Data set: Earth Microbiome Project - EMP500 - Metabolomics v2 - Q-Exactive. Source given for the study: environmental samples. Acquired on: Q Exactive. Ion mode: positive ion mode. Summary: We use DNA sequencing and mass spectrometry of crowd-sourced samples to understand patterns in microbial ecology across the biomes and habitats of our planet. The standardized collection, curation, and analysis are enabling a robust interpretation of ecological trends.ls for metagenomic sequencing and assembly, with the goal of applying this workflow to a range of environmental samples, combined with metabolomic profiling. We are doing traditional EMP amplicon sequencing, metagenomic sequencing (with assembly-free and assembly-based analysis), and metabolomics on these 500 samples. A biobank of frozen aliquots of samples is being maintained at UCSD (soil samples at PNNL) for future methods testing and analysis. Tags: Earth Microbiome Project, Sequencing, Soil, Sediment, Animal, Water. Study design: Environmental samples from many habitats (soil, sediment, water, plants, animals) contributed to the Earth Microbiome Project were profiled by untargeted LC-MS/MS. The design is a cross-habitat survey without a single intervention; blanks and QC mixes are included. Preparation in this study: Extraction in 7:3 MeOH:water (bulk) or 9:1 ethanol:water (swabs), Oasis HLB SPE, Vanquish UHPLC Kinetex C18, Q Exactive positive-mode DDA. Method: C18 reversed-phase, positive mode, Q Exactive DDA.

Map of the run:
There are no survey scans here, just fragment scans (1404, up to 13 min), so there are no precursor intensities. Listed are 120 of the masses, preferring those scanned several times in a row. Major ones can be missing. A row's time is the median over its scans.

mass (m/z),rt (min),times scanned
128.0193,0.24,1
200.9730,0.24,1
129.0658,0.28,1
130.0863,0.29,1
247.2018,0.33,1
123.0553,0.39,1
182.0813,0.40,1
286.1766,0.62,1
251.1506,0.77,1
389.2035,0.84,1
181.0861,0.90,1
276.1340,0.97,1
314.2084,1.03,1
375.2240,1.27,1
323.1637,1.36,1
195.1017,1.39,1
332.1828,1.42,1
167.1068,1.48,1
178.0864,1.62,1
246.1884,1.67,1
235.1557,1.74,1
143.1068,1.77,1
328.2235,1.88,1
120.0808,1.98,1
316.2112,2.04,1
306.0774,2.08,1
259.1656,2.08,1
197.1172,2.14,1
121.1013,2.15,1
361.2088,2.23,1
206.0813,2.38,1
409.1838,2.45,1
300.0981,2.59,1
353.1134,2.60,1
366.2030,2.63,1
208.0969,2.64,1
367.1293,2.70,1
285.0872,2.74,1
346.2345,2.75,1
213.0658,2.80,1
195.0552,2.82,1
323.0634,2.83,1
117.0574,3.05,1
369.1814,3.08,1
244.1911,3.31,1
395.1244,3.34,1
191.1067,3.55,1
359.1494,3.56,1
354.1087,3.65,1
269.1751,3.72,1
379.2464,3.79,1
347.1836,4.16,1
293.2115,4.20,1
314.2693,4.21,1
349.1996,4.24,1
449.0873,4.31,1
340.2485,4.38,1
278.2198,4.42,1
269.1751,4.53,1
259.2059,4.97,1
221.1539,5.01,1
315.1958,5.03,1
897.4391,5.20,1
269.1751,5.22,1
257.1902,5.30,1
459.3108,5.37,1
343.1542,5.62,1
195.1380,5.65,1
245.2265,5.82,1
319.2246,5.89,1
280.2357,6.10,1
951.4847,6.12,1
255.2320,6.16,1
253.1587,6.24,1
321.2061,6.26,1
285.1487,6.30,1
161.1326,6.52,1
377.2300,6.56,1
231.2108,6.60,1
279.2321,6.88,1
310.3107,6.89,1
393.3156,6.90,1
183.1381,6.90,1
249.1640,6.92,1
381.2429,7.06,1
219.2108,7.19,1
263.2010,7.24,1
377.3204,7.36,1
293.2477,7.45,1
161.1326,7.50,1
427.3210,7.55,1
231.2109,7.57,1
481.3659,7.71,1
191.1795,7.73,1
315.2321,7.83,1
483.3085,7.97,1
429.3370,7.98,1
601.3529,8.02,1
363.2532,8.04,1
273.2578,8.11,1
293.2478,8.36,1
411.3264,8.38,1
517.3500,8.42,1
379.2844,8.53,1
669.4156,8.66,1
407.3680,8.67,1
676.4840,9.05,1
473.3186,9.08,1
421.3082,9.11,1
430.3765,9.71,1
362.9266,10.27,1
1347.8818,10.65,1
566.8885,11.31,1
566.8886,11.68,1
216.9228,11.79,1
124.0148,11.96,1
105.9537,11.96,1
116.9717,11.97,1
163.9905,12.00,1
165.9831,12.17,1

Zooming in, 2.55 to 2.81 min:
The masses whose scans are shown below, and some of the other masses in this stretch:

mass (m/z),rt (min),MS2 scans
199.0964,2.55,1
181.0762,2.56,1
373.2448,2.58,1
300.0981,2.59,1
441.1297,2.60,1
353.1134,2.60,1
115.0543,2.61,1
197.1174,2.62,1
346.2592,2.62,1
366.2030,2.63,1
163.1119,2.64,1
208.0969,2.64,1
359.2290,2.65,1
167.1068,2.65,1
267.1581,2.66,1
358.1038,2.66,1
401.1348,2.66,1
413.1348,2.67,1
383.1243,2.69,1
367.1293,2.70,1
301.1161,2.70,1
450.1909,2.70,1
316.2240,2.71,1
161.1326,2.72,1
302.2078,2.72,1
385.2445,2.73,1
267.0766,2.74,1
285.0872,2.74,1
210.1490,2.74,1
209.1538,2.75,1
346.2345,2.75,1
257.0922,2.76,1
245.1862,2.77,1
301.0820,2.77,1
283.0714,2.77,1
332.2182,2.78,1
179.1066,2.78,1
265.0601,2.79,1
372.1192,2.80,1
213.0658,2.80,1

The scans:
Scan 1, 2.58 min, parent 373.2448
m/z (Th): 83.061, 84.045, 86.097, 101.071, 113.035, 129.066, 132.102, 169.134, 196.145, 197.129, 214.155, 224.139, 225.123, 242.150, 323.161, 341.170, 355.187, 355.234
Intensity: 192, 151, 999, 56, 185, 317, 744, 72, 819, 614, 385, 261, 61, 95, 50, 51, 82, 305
Ion C17H33N4O5+, likely [M+H]+ of C17H32N4O5; structure open.
Chance of each structure for C17H32N4O5 [M+H]+:
Gln-Ile-Leu, CCC(C)C(NC(=O)C(N)CCC(N)=O)C(=O)NC(CC(C)C)C(=O)O: 0.08
Gln-Leu-Ile, CCC(C)C(NC(=O)C(CC(C)C)NC(=O)C(N)CCC(N)=O)C(=O)O: 0.05
Gln-Leu-Leu, CC(C)CC(NC(=O)C(CC(C)C)NC(=O)C(N)CCC(N)=O)C(=O)O: 0.05
not listed: 0.82
Peaks:
355.234 C17H31N4O4+ (H2O lost)
242.150 C11H20N3O3+
225.123 C11H17N2O3+
224.139 C11H18N3O2+
214.155 C10H20N3O2+
197.129 C10H17N2O2+
196.145 C10H18N3O+
169.134 C9H17N2O+
132.102 C6H14NO2+
129.066 C5H9N2O2+
113.035 C4H5N2O2+
101.071 C4H9N2O+
86.097 C5H12N+
84.045 C4H6NO+
83.061 C4H7N2+

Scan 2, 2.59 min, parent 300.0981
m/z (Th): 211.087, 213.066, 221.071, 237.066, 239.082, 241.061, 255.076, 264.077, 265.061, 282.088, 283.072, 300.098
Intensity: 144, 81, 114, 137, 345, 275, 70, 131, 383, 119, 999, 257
Ion C15H14N3O4+, likely [M+H]+ of C15H13N3O4; structure open. Likely class: Harmala alkaloids.
Chance of each structure for C15H13N3O4 [M+H]+:
NC(=O)CC(O)c1nc(C(=O)O)cc2c1[nH]c1ccccc12 (in silico): 0.21
not listed: 0.79
Peaks:
300.098 precursor
283.072 C15H11N2O4+ (NH3 lost)
282.088 C15H12N3O3+ (H2O lost)
265.061 C15H9N2O3+ (H2O + NH3 lost)
264.077 C15H10N3O2+ (2 H2O lost)
255.076 C14H11N2O3+ (CH3NO lost)
241.061 C13H9N2O3+ (C2H5NO lost)
239.082 C14H11N2O2+ (CH3NO2 lost)
237.066 C14H9N2O2+ (CH5NO2 lost)
221.071 C14H9N2O+ (CH5NO3 lost)
213.066 C12H9N2O2+ (C3H5NO2 lost)
211.087 C13H11N2O+ (C2H3NO3 lost)

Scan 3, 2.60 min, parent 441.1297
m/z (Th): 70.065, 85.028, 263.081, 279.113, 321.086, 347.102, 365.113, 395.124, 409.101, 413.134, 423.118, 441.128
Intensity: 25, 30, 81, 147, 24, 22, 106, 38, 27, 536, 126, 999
Ion C22H21N2O8+, likely [M+H]+ of C22H20N2O8; structure open.
Peaks:
441.128 precursor
423.118 C22H19N2O7+ (H2O lost)
413.134 C21H21N2O7+ (CO lost)
395.124 C21H19N2O6+ (CH2O2 lost)
365.113 C20H17N2O5+ (C2H4O3 lost)
347.102 C20H15N2O4+ (C2H6O4 lost)
321.086 C18H13N2O4+
279.113 C17H15N2O2+
263.081 C16H11N2O2+
85.028 C4H5O2+
70.065 C4H8N+

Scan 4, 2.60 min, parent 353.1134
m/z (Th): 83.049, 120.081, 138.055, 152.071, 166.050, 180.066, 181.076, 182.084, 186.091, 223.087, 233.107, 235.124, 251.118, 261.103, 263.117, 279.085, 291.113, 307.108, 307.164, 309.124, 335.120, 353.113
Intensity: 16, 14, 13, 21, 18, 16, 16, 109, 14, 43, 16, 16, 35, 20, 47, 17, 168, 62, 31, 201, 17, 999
Ion C19H17N2O5+, likely [M+H]+ of C19H16N2O5; structure open.
Peaks:
353.113 precursor
309.124 C18H17N2O3+ (CO2 lost)
307.108 C18H15N2O3+ (CH2O2 lost)
291.113 C18H15N2O2+ (CH2O3 lost)
263.117 C17H15N2O+ (C2H2O4 lost)
261.103 C17H13N2O+ (C2H4O4 lost)
251.118 C16H15N2O+
235.124 C16H15N2+
233.107 C16H13N2+
223.087 C14H11N2O+
186.091 C12H12NO+
182.084 C12H10N2+•
181.076 C12H9N2+
180.066 C9H10NO3+
166.050 C8H8NO3+
152.071 C8H10NO2+
138.055 C7H8NO2+
120.081 C8H10N+
83.049 C5H7O+

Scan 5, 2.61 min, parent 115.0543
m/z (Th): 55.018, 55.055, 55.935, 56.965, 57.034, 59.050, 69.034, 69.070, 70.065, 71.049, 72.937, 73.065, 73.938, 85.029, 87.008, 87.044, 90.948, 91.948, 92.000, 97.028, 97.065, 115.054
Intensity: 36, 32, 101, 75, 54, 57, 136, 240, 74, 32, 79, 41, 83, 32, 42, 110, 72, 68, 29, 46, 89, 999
No confident match or formula.

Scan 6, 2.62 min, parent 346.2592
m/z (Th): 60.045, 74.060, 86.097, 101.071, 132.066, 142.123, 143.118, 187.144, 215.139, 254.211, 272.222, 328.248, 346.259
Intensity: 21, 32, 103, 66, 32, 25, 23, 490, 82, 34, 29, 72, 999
Best ion formula, uncertain: C18H36NO5+. This scan alone may not settle the call.

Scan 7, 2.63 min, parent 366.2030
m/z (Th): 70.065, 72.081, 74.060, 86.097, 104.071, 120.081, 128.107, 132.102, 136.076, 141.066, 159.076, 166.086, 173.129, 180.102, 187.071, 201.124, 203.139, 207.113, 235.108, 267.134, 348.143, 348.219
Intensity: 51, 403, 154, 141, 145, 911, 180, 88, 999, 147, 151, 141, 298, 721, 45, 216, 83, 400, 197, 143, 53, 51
Best ion formula, uncertain: C18H28N3O5+.
Chance of each structure for C18H27N3O5 [M+H]+:
Tyr-Ala-Leu, CC(C)CC(NC(=O)C(C)NC(=O)C(N)Cc1ccc(O)cc1)C(=O)O: 0.22
Ala-Tyr-Leu, CC(C)CC(NC(=O)C(Cc1ccc(O)cc1)NC(=O)C(C)N)C(=O)O: 0.06
Ala-Tyr-Ile, CCC(C)C(NC(=O)C(Cc1ccc(O)cc1)NC(=O)C(C)N)C(=O)O: 0.04
Tyr-Ala-Ile, CCC(C)C(NC(=O)C(C)NC(=O)C(N)Cc1ccc(O)cc1)C(=O)O: 0.03
not listed: 0.65
Peaks:
267.134 C13H19N2O4+ (C5H9NO lost)
235.108 C12H15N2O3+
207.113 C11H15N2O2+
203.139 C9H19N2O3+
201.124 C9H17N2O3+
187.071 C7H11N2O4+
180.102 C10H14NO2+
173.129 C8H17N2O2+
166.086 C9H12NO2+
159.076 C6H11N2O3+
141.066 C6H9N2O2+
136.076 C8H10NO+
132.102 C6H14NO2+
128.107 C7H14NO+
120.081 C8H10N+
104.071 C4H10NO2+
86.097 C5H12N+
74.060 C3H8NO+
72.081 C4H10N+
70.065 C4H8N+

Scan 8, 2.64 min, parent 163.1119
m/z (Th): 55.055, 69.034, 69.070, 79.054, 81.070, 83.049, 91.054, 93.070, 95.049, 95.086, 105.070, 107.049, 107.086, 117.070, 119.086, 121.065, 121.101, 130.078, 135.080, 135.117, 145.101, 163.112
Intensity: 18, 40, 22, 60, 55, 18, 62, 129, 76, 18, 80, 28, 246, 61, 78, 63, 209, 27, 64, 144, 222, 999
Level 3: related to the [M+H-2H2O]+ ion of Dihydrojasmonic Acid, CCCCCC1C(=O)CCC1CC(=O)O, with -CH2 (-14.0157 Da). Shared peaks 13, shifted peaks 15. Ion formula C11H15O+. The scaffold is a hypothesis.
Peaks:
163.112 precursor
145.101 C11H13+ (H2O lost)
135.117 C10H15+ (CO lost)
135.080 C9H11O+ (C2H4 lost)
130.078 C10H10+•
121.065 C8H9O+ (C3H6 lost)
119.086 C9H11+ (C2H4O lost)
117.070 C9H9+ (C2H6O lost)
107.086 C8H11+ (C3H4O lost)
107.049 C7H7O+ (C4H8 lost)
105.070 C8H9+ (C3H6O lost)
95.086 C7H11+ (C4H4O lost)
95.049 C6H7O+ (C5H8 lost)
93.070 C7H9+ (C4H6O lost)
91.054 C7H7+ (C4H8O lost)
83.049 C5H7O+ (C6H8 lost)
81.070 C6H9+ (C5H6O lost)
79.054 C6H7+ (C5H8O lost)
69.070 C5H9+ (C6H6O lost)
69.034 C4H5O+ (C7H10 lost)
55.055 C4H7+

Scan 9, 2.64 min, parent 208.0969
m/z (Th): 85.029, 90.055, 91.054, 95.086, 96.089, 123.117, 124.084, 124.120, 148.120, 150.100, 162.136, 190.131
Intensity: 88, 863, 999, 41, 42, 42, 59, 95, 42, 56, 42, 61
Ion C11H14NO3+, likely [M+H]+ of C11H13NO3; structure open.
Chance of each structure for C11H13NO3 [M+H]+:
phenylacetylalanine, CC(NC(=O)Cc1ccccc1)C(=O)O: 0.35
not listed: 0.65
Peaks:
95.086 C7H11+
91.054 C7H7+
90.055 C3H8NO2+
85.029 C4H5O2+

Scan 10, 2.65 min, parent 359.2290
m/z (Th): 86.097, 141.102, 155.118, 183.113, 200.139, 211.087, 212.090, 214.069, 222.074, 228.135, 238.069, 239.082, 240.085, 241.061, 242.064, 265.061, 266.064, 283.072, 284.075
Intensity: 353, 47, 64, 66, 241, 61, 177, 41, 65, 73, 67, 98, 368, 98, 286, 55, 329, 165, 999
Composition C16H31N4O5+; not identified further. This scan alone may not settle the call. Much of the strong signal is not assigned to this ion.

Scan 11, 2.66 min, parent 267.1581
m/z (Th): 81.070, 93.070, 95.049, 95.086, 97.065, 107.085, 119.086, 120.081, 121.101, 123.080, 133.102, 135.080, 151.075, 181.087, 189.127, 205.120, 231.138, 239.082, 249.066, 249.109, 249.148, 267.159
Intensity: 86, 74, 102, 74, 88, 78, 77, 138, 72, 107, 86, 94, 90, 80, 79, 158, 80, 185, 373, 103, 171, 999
Precursor loses H2O to 249.148, 2 H2O to 231.138. Low-mass fragments fit 151.075 C9H11O2+, 135.080 C9H11O+, 123.080 C8H11O+, 120.081 C8H10N+, 119.086 C9H11+, 107.085 C8H11+, 97.065 C6H9O+, 95.086 C7H11+, 95.049 C6H7O+, 93.070 C7H9+, 81.070 C6H9+. Often a marker: 120.081 (phenylalanine immonium); isomers are possible.

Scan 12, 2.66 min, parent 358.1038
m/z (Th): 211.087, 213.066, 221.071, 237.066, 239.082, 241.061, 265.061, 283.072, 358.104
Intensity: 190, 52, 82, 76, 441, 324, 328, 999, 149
Ion C17H16N3O6+, likely [M+H]+ of C17H15N3O6; structure open.
Chance of each structure for C17H15N3O6 [M+H]+:
O=C(O)CNC(=O)CC(O)c1nc(C(=O)O)cc2c1[nH]c1ccccc12 (in silico): 0.17
not listed: 0.83
Peaks:
358.104 precursor
283.072 C15H11N2O4+ (C2H5NO2 lost)
265.061 C15H9N2O3+ (C2H7NO3 lost)
241.061 C13H9N2O3+
239.082 C14H11N2O2+
237.066 C14H9N2O2+
221.071 C14H9N2O+
213.066 C12H9N2O2+
211.087 C13H11N2O+

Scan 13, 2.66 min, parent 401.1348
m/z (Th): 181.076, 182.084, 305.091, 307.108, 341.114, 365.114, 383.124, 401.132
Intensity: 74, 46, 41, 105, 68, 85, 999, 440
Ion C20H21N2O7+, likely [M+H]+ of C20H20N2O7; structure open.
Peaks:
401.132 precursor
383.124 C20H19N2O6+ (H2O lost)
365.114 C20H17N2O5+ (2 H2O lost)
341.114 C18H17N2O5+ (C2H4O2 lost)
307.108 C18H15N2O3+ (C2H6O4 lost)
181.076 C12H9N2+

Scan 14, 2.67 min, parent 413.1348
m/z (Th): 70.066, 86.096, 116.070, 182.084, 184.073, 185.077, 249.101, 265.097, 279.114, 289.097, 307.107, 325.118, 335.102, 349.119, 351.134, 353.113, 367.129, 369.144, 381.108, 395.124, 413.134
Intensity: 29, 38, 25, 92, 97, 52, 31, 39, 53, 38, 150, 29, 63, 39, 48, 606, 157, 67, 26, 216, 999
Ion C21H21N2O7+, likely [M+H]+ of C21H20N2O7; structure open.
Chance of each structure for C21H20N2O7 [M+H]+:
COC(=O)C1(O)CC2(CC(=O)O)C3OC3C(=O)N3CCC4(C1=Nc1ccccc14)C32 (in silico): 0.14
not listed: 0.86
Peaks:
413.134 precursor
395.124 C21H19N2O6+ (H2O lost)
381.108 C20H17N2O6+ (CH4O lost)
369.144 C20H21N2O5+ (CO2 lost)
367.129 C20H19N2O5+ (CH2O2 lost)
353.113 C19H17N2O5+ (C2H4O2 lost)
351.134 C20H19N2O4+ (CH2O3 lost)
349.119 C20H17N2O4+ (CH2O2 + H2O lost)
335.102 C19H15N2O4+ (C2H6O3 lost)
325.118 C18H17N2O4+ (C3H4O3 lost)
307.107 C18H15N2O3+
289.097 C18H13N2O2+
279.114 C17H15N2O2+
265.097 C16H13N2O2+
182.084 C12H10N2+•
116.070 C5H10NO2+
86.096 C5H12N+
70.066 C4H8N+

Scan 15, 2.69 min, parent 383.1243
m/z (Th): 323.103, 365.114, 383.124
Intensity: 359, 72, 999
Comes out with scan 13, and the two masses fit one molecule, C20H20N2O7, as [M+H]+ there and [M+H-H2O]+ here. That would make the ion C20H19N2O6+.
Peaks:
383.124 precursor
365.114 C20H17N2O5+ (H2O lost)
323.103 C18H15N2O4+ (C2H4O2 lost)

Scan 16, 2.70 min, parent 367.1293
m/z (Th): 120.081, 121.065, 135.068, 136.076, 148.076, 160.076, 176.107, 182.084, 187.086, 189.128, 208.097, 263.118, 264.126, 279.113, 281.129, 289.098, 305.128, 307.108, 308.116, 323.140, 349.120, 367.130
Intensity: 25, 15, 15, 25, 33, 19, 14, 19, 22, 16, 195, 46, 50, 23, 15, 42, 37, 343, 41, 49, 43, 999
Best ion formula, uncertain: C20H19N2O5+.
Peaks:
367.130 precursor
323.140 C19H19N2O3+ (CO2 lost)
308.116 C18H16N2O3+•
307.108 C18H15N2O3+ (C2H4O2 lost)
305.128 C19H17N2O2+ (CH2O3 lost)
289.098 C18H13N2O2+ (C2H6O3 lost)
281.129 C17H17N2O2+ (C3H2O3 lost)
279.113 C17H15N2O2+ (C3H4O3 lost)
264.126 C17H16N2O+•
263.118 C17H15N2O+
208.097 C11H14NO3+
187.086 C11H11N2O+
176.107 C11H14NO+
160.076 C10H10NO+
148.076 C9H10NO+
136.076 C8H10NO+
121.065 C8H9O+
120.081 C8H10N+

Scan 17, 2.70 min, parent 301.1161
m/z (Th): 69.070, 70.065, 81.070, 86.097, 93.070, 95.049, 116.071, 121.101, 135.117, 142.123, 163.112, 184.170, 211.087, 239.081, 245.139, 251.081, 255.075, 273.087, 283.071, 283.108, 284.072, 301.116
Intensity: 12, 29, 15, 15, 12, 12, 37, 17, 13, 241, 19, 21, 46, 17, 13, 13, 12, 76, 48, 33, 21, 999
Best ion formula, uncertain: C14H18N2NaO4+. This ion alone may not settle the call.
Peaks:
301.116 precursor
255.075 C12H12N2NaO3+ (C2H6O lost)
211.087 C13H11N2O+
163.112 C11H15O+
142.123 C8H16NO+
135.117 C10H15+
116.071 C5H10NO2+
95.049 C6H7O+
93.070 C7H9+
86.097 C5H12N+
81.070 C6H9+
70.065 C4H8N+
69.070 C5H9+

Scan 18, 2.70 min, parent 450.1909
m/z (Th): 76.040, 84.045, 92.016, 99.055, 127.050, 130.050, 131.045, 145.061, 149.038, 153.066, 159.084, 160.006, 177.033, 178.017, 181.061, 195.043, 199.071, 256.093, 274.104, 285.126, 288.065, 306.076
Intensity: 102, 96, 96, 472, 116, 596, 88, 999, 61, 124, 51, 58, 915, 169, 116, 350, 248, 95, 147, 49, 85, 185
Ion C18H32N3O8S+, likely [M+H]+ of C18H31N3O8S; structure open. Likely class: Carboxylic acids and derivatives.
Peaks:
306.076 C10H16N3O6S+
288.065 C10H14N3O5S+
285.126 C13H21N2O3S+
274.104 C10H16N3O6+
256.093 C10H14N3O5+
199.071 C8H11N2O4+
181.061 C8H9N2O3+
178.017 C5H8NO4S+
160.006 C5H6NO3S+
159.084 C8H15OS+
153.066 C7H9N2O2+
149.038 C4H9N2O2S+
145.061 C5H9N2O3+
131.045 C4H7N2O3+
130.050 C5H8NO3+
127.050 C5H7N2O2+
99.055 C4H7N2O+
92.016 C2H6NOS+
84.045 C4H6NO+
76.040 C2H6NO2+

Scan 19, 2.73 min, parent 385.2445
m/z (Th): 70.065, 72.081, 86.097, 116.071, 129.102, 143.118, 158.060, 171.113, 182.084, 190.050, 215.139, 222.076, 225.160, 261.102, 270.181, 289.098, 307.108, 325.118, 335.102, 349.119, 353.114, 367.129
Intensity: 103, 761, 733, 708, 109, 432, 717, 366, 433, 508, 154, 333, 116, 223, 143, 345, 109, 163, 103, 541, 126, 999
Ion C18H33N4O5+, likely [M+H]+ of C18H32N4O5; structure open. This scan alone may not settle the call.
Peaks:
270.181 C13H24N3O3+
225.160 C12H21N2O2+
215.139 C10H19N2O3+
190.050 C10H8NO3+
182.084 C12H10N2+•
171.113 C8H15N2O2+
158.060 C10H8NO+
143.118 C7H15N2O+
129.102 C6H13N2O+
116.071 C5H10NO2+
86.097 C5H12N+
72.081 C4H10N+
70.065 C4H8N+

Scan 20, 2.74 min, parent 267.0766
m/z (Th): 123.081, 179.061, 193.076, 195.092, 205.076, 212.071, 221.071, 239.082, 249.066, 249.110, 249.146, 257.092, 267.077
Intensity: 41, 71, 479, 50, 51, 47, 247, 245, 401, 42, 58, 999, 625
Composition C15H11N2O3+; not identified further.
Peaks:
267.077 precursor
249.066 C15H9N2O2+ (H2O lost)
239.082 C14H11N2O2+ (CO lost)
221.071 C14H9N2O+ (CH2O2 lost)
212.071 C13H10NO2+ (C2HNO lost)
205.076 C14H9N2+ (CH2O3 lost)
195.092 C13H11N2+ (C2O3 lost)
193.076 C13H9N2+ (C2H2O3 lost)
179.061 C12H7N2+ (C3H4O3 lost)

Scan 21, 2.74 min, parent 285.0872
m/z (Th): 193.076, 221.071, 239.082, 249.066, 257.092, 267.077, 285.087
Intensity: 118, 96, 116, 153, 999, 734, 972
Ion C15H13N2O4+, likely [M+H]+ of C15H12N2O4; structure open.
Chance of each structure for C15H12N2O4 [M+H]+:
1-(2-carboxyethyl)-3-carboxy-beta-carboline, O=C(O)CCc1nc(C(=O)O)cc2c1[nH]c1ccccc12: 0.48
not listed: 0.52
Peaks:
285.087 precursor
267.077 C15H11N2O3+ (H2O lost)
257.092 C14H13N2O3+ (CO lost)
249.066 C15H9N2O2+ (2 H2O lost)
239.082 C14H11N2O2+ (CH2O2 lost)
221.071 C14H9N2O+ (CH2O2 + H2O lost)
193.076 C13H9N2+ (C2H4O4 lost)

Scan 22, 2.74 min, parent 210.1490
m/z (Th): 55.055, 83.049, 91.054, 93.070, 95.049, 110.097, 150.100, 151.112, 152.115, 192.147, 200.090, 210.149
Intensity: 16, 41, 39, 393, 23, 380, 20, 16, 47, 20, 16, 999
Ion C12H20NO2+, likely [M+H]+ of C12H19NO2; structure open.
Chance of each structure for C12H19NO2 [M+H]+:
3-Tigloyloxynortropane, CC=C(C)C(=O)OC1CC2CCC(C1)N2: 0.10
not listed: 0.90
Peaks:
210.149 precursor
151.112 C10H15O+ (C2H5NO lost)
110.097 C7H12N+
95.049 C6H7O+
93.070 C7H9+
91.054 C7H7+
83.049 C5H7O+
55.055 C4H7+

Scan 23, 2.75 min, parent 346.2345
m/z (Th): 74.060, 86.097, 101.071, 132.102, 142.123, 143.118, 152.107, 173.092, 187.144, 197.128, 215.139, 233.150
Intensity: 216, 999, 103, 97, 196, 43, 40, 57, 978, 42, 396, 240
Ion C16H32N3O5+, likely [M+H]+ of C16H31N3O5; structure open. Likely class: Polypeptides.
Chance of each structure for C16H31N3O5 [M+H]+:
Thr-Ile-Ile, CCC(C)C(NC(=O)C(NC(=O)C(N)C(C)O)C(C)CC)C(=O)O: 0.13
Thr-Ile-Leu, CCC(C)C(NC(=O)C(N)C(C)O)C(=O)NC(CC(C)C)C(=O)O: 0.07
Thr-Leu-Ile, CCC(C)C(NC(=O)C(CC(C)C)NC(=O)C(N)C(C)O)C(=O)O: 0.05
not listed: 0.75
Peaks:
233.150 C10H21N2O4+
215.139 C10H19N2O3+
197.128 C10H17N2O2+
187.144 C9H19N2O2+
173.092 C7H13N2O3+
152.107 C9H14NO+
143.118 C7H15N2O+
142.123 C8H16NO+
132.102 C6H14NO2+
101.071 C4H9N2O+
86.097 C5H12N+
74.060 C3H8NO+

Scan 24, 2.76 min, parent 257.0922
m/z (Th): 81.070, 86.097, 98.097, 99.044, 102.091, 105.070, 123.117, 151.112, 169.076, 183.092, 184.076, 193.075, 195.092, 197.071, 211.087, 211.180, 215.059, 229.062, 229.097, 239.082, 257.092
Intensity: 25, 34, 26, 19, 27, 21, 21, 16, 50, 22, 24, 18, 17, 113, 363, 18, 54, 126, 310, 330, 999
Composition C14H13N2O3+; not identified further.
Peaks:
257.092 precursor
239.082 C14H11N2O2+ (H2O lost)
229.097 C13H13N2O2+ (CO lost)
211.087 C13H11N2O+ (CH2O2 lost)
197.071 C12H9N2O+ (C2H4O2 lost)
195.092 C13H11N2+ (CH2O3 lost)
193.075 C13H9N2+ (CH2O2 + H2O lost)
184.076 C12H10NO+ (C2H3NO2 lost)
183.092 C12H11N2+ (C2H2O3 lost)
169.076 C11H9N2+ (C3H4O3 lost)
105.070 C8H9+
99.044 C5H7O2+
81.070 C6H9+

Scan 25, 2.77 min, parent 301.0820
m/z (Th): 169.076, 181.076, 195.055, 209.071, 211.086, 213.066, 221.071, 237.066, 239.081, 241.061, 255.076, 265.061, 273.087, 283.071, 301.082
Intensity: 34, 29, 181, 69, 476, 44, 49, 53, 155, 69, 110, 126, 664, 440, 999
Composition C15H13N2O5+; not identified further. Likely class: Harmala alkaloids.
Peaks:
301.082 precursor
283.071 C15H11N2O4+ (H2O lost)
273.087 C14H13N2O4+ (CO lost)
265.061 C15H9N2O3+ (2 H2O lost)
255.076 C14H11N2O3+ (CH2O2 lost)
241.061 C13H9N2O3+ (C2H4O2 lost)
239.081 C14H11N2O2+ (CH2O3 lost)
237.066 C14H9N2O2+ (CH2O2 + H2O lost)
221.071 C14H9N2O+ (CH4O4 lost)
213.066 C12H9N2O2+ (C3H4O3 lost)
211.086 C13H11N2O+ (C2H2O4 lost)
209.071 C13H9N2O+ (C2H4O4 lost)
195.055 C12H7N2O+
181.076 C12H9N2+
169.076 C11H9N2+

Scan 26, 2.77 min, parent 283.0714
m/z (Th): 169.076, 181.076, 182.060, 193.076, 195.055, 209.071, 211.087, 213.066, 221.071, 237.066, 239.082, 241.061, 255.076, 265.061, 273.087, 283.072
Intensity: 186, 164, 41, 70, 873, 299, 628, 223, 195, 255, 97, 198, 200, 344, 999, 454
Ion C15H11N2O4+, likely [M+H]+ of C15H10N2O4; structure open.
Chance of each structure for C15H10N2O4 [M+H]+:
O=C(O)C(=O)C=C(O)c1nccc2c1[nH]c1ccccc12 (in silico): 0.17
8-acetyl-4-oxo-3H-1,10-phenanthroline-3-carboxylic acid, CC(=O)c1cnc2c3c(ccc2c1)C(=O)C(C(=O)O)C=N3: 0.06
not listed: 0.77
Peaks:
283.072 precursor
265.061 C15H9N2O3+ (H2O lost)
255.076 C14H11N2O3+ (CO lost)
241.061 C13H9N2O3+ (C2H2O lost)
239.082 C14H11N2O2+ (CO2 lost)
237.066 C14H9N2O2+ (CH2O2 lost)
221.071 C14H9N2O+ (CH2O3 lost)
213.066 C12H9N2O2+ (C3H2O2 lost)
211.087 C13H11N2O+ (C2O3 lost)
209.071 C13H9N2O+ (C2H2O3 lost)
195.055 C12H7N2O+ (C3H4O3 lost)
193.076 C13H9N2+ (C2H2O4 lost)
182.060 C12H8NO+
181.076 C12H9N2+
169.076 C11H9N2+

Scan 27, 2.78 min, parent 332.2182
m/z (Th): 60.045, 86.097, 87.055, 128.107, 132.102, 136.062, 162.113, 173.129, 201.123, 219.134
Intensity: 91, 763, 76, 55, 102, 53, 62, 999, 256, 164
Ion C15H30N3O5+, likely [M+H]+ of C15H29N3O5; structure open.
Chance of each structure for C15H29N3O5 [M+H]+:
Ser-Ile-Ile, CCC(C)C(NC(=O)C(NC(=O)C(N)CO)C(C)CC)C(=O)O: 0.16
Ser-Ile-Leu, CCC(C)C(NC(=O)C(N)CO)C(=O)NC(CC(C)C)C(=O)O: 0.10
Ser-Leu-Leu, CC(C)CC(NC(=O)C(CC(C)C)NC(=O)C(N)CO)C(=O)O: 0.04
Ser-Leu-Ile, CCC(C)C(NC(=O)C(CC(C)C)NC(=O)C(N)CO)C(=O)O: 0.04
not listed: 0.66
Peaks:
219.134 C9H19N2O4+
201.123 C9H17N2O3+
173.129 C8H17N2O2+
162.113 C7H16NO3+
132.102 C6H14NO2+
128.107 C7H14NO+
87.055 C3H7N2O+
86.097 C5H12N+
60.045 C2H6NO+

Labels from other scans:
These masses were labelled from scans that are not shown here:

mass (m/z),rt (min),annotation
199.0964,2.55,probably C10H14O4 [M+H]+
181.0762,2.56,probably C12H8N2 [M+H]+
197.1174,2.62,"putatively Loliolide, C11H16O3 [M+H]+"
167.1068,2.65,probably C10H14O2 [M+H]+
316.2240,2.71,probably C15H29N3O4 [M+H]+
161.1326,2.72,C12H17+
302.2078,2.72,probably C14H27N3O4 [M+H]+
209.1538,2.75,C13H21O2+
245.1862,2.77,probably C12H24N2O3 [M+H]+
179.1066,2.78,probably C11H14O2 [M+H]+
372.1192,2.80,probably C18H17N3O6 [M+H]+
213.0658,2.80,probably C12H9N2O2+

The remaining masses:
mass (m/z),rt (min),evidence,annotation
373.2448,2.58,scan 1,probably C17H32N4O5 [M+H]+
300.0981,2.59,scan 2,probably C15H13N3O4 [M+H]+
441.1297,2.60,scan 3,probably C22H20N2O8 [M+H]+
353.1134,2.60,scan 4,probably C19H16N2O5 [M+H]+
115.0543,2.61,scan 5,unknown
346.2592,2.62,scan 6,tentatively C18H36NO5+
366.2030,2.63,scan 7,tentatively C18H28N3O5+
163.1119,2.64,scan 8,C11H15O+
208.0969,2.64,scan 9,probably C11H13NO3 [M+H]+
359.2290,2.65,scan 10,probably C16H31N4O5+ (the spectrum may be mixed)
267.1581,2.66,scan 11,unknown
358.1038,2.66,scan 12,probably C17H15N3O6 [M+H]+
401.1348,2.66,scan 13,probably C20H20N2O7 [M+H]+
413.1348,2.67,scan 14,probably C21H20N2O7 [M+H]+
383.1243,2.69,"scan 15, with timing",probably [M+H-H2O]+ of the molecule that gives 401.1348 (C20H20N2O7)
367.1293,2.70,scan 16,tentatively C20H19N2O5+
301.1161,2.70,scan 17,tentatively C14H18N2NaO4+
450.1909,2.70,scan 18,probably C18H31N3O8S [M+H]+
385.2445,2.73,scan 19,probably C18H32N4O5 [M+H]+
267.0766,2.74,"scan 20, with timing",probably [M+H-H2O]+ of the molecule that gives 285.0872 (C15H12N2O4)
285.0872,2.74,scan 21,probably C15H12N2O4 [M+H]+
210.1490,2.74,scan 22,probably C12H19NO2 [M+H]+
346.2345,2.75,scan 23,probably C16H31N3O5 [M+H]+
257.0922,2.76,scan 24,C14H13N2O3+
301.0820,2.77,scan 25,C15H13N2O5+
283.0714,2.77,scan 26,probably C15H10N2O4 [M+H]+
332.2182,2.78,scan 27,probably C15H29N3O5 [M+H]+
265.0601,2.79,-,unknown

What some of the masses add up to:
- At 2.66 min, 2 masses probably come from one molecule, C20H20N2O7: 401.1348 [M+H]+ and 383.1243 [M+H-H2O]+.
- At 2.74 min, 2 masses probably come from one molecule, C15H12N2O4: 285.0872 [M+H]+ and 267.0766 [M+H-H2O]+.